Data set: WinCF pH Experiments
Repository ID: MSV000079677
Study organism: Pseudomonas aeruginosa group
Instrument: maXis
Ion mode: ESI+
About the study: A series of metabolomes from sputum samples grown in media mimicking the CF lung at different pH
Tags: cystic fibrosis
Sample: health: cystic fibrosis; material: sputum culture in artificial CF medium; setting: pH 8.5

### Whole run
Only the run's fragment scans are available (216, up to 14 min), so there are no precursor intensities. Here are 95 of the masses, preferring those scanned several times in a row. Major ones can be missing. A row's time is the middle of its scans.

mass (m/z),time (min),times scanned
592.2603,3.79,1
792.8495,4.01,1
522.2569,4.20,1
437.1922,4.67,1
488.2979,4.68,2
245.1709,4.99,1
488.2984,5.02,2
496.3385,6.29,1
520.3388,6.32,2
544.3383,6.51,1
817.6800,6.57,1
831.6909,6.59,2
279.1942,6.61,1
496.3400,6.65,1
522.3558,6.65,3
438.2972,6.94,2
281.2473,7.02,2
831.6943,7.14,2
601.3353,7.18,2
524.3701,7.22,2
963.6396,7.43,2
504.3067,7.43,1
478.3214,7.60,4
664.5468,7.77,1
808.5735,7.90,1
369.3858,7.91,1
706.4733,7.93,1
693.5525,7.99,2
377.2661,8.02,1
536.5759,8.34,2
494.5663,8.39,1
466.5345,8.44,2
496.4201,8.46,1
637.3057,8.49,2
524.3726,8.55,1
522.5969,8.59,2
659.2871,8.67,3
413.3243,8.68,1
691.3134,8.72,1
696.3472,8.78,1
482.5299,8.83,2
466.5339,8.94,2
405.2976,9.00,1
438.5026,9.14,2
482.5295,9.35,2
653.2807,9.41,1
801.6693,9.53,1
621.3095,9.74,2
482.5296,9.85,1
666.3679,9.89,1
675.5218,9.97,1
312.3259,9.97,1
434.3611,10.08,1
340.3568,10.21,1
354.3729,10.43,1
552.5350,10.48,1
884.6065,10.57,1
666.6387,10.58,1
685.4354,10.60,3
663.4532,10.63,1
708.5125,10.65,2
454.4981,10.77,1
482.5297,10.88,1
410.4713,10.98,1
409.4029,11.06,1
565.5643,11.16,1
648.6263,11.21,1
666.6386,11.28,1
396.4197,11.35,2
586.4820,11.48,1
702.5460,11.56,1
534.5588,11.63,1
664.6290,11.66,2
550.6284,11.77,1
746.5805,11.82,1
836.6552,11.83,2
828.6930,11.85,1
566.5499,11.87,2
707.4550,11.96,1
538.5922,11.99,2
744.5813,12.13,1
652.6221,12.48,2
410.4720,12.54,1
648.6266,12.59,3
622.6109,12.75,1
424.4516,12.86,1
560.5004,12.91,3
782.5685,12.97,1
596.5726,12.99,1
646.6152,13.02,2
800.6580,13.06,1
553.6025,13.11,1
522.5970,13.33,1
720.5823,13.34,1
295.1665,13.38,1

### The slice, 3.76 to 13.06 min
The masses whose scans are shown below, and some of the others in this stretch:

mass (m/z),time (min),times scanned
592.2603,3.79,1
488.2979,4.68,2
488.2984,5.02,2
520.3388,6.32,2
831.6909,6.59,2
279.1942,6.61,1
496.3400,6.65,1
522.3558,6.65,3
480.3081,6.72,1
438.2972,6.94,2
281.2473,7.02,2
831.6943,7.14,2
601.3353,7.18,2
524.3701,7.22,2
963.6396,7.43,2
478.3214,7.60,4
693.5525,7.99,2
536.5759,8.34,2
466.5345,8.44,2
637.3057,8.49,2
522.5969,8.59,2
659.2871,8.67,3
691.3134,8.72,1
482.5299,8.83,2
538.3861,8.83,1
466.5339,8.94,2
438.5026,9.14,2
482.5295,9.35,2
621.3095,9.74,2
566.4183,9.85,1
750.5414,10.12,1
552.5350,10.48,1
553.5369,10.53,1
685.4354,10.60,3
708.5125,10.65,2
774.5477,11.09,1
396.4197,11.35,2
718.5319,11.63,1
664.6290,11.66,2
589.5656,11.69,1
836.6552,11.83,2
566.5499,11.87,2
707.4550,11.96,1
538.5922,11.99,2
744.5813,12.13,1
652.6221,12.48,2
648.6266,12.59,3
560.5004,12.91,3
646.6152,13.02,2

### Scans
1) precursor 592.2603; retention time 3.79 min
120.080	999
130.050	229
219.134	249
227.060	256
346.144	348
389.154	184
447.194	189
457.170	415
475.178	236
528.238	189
Fragments with one fitting formula: 130.050 C5H8NO3+, 120.080 C8H10N+. Often a marker: 120.080 (phenylalanine immonium); isomers are possible.

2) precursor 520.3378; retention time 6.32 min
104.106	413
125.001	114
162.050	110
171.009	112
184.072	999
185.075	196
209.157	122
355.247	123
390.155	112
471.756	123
lysophosphatidylcholine; LPC 18:2; C26H50NO7P; [M+H]+.

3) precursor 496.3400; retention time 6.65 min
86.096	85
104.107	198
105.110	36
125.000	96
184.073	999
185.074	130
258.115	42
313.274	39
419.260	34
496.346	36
Fragment formulas: 125.000 C2H6O4P+, 104.107 C5H14NO+, 86.096 C5H12N+. lysophosphatidylcholine; LPC 16:0; C24H50NO7P; [M+H]+.

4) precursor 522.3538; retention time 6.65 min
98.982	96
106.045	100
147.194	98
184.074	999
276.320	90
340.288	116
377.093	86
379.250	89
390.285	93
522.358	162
Composition C26H53NO7P+; not identified further. (p = 0.92) Likely class: Glycerophospholipids.

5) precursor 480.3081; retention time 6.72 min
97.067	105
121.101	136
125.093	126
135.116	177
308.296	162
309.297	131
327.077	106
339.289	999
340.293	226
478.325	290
Assigned product ions: 339.289 C21H39O3+, 308.296 C20H38NO+, 135.116 C10H15+, 121.101 C9H13+. Composition C23H47NO7P+; not identified further. (p = 0.98) Likely class: Glycerophospholipids.

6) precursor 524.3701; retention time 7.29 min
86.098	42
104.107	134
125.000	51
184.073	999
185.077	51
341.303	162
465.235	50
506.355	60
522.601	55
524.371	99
Level 3: LPC 18:0 | C26H54NO7P | [M+H]+. The spectrum gives chain length, not branching or attachment site.

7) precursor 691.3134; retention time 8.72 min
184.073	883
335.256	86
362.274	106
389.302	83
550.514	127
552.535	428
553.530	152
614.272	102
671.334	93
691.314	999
No annotation.

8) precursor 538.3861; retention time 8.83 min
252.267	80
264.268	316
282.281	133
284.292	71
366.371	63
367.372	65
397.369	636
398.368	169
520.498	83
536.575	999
Level 3: LPE 22:0 | C27H56NO7P | [M+H]+. Branching and the place of the chain on the backbone are not determined.

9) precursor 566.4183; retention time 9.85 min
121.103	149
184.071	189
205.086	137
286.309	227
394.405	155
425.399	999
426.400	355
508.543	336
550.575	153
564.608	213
Assigned ions: 425.399 C27H53O3+, 286.309 C18H40NO+. Tentative composition C29H61NO7P+.

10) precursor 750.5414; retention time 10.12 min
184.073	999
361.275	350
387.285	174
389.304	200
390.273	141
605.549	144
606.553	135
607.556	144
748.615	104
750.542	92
Fragment formulas: 605.549 C39H73O4+, 389.304 C25H41O3+, 361.275 C23H37O3+. Tentative composition C43H77NO7P+. (p = 0.79) Likely class: Glycerophospholipids.

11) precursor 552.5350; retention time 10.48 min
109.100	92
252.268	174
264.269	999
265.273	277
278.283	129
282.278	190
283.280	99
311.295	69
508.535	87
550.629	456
Fragments: 282.278 C18H36NO+, 278.283 C19H36N+, 264.269 C18H34N+, 252.268 C17H34N+. The fragments point to ceramide: Cer 18:1;O2/17:0, C35H69NO3, [M+H]+.

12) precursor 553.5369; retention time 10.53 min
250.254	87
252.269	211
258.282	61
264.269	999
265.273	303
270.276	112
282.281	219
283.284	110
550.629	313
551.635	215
Tentative composition C35H70NO3+. What was isolated is the M+1 isotope of that ion.

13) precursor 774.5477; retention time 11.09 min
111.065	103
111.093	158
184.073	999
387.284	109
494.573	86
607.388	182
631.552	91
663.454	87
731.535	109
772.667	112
Assigned ions: 731.535 C44H76O6P+, 663.454 C42H64O4P+. Level 4: C45H77NO7P+.

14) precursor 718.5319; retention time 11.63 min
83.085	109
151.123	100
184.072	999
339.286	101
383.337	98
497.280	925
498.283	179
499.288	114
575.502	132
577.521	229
Fragments with one fitting formula: 151.123 C9H15N2+, 83.085 C6H11+.

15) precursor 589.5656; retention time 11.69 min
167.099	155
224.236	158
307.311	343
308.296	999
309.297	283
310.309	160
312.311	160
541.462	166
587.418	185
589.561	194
Fragments: 310.309 C20H40NO+, 308.296 C20H38NO+, 307.311 C20H39N2+. Tentatively Ethylene dioleamide, CCCCCCCCC=CCCCCCCCC(=O)NCCNC(=O)CCCCCCCC=CCCCCCCCC or a related isomer (C38H72N2O2, [M+H]+).

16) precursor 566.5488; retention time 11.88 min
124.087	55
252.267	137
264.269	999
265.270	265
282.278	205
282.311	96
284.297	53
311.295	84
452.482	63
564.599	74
Assigned product ions: 311.295 C20H39O2+, 282.278 C18H36NO+, 264.269 C18H34N+, 252.267 C17H34N+. Level 3: Cer 18:1;O2/18:0 | C36H71NO3 | [M+H]+.

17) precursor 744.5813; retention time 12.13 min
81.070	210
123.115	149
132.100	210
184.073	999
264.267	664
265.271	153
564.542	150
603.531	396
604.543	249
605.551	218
Fragments with one fitting formula: 81.070 C6H9+.

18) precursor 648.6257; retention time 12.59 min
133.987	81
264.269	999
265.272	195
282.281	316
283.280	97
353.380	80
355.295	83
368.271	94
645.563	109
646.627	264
Assigned ions: 353.380 C24H49O+, 264.269 C18H34N+. Fragments are those of a ceramide. Mass fits Cer 18:1;O2/24:1, C42H81NO3, as [M+H]+. Double-bond positions are not determined.

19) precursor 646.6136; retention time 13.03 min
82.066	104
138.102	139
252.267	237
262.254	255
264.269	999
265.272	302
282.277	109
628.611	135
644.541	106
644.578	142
Fragments: 282.277 C18H36NO+, 264.269 C18H34N+, 262.254 C18H32N+, 252.267 C17H34N+. Fragments are those of a ceramide. Mass fits Cer 18:1;O2/24:2, C42H79NO3, as [M+H]+.

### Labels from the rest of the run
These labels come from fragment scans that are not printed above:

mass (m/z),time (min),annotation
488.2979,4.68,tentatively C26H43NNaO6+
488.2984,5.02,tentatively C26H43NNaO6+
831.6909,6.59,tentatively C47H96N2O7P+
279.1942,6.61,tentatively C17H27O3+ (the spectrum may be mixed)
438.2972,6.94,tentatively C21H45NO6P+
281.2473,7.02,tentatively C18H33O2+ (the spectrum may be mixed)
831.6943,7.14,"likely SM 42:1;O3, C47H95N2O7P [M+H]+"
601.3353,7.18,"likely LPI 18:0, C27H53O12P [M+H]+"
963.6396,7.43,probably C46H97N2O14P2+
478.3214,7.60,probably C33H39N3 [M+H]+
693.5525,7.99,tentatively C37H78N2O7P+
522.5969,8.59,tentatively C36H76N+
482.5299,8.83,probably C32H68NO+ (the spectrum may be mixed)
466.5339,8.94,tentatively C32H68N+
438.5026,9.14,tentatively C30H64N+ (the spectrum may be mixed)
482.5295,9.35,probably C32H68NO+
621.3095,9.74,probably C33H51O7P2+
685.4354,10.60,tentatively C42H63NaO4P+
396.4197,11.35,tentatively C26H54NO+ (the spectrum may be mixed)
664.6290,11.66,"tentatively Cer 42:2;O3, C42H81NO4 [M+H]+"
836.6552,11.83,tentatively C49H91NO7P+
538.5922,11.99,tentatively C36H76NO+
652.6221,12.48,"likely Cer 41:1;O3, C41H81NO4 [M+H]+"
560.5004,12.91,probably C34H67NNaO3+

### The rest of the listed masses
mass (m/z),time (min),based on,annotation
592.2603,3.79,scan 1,not assigned
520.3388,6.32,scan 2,"LPC 18:2, C26H50NO7P [M+H]+"
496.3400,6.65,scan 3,"LPC 16:0, C24H50NO7P [M+H]+"
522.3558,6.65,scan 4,C26H53NO7P+
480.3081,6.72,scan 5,C23H47NO7P+
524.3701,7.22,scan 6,"LPC 18:0, C26H54NO7P [M+H]+"
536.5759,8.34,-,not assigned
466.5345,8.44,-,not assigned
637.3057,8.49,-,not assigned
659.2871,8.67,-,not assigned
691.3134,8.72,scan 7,not assigned
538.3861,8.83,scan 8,"LPE 22:0, C27H56NO7P [M+H]+"
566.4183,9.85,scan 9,tentatively C29H61NO7P+
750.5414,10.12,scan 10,tentatively C43H77NO7P+
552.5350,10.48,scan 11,"Cer 18:1;O2/17:0, C35H69NO3 [M+H]+"
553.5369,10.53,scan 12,perhaps an isotope peak of C35H70NO3+
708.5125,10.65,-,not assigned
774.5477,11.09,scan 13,C45H77NO7P+
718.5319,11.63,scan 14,not assigned
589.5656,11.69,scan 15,"tentatively Ethylene dioleamide or an isomer, C38H72N2O2 [M+H]+, usually a lab contaminant"
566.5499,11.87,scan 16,"Cer 18:1;O2/18:0, C36H71NO3 [M+H]+"
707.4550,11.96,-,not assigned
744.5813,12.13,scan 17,not assigned
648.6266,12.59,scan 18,"Cer 18:1;O2/24:1, C42H81NO3 [M+H]+"
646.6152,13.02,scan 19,"Cer 18:1;O2/24:2, C42H79NO3 [M+H]+"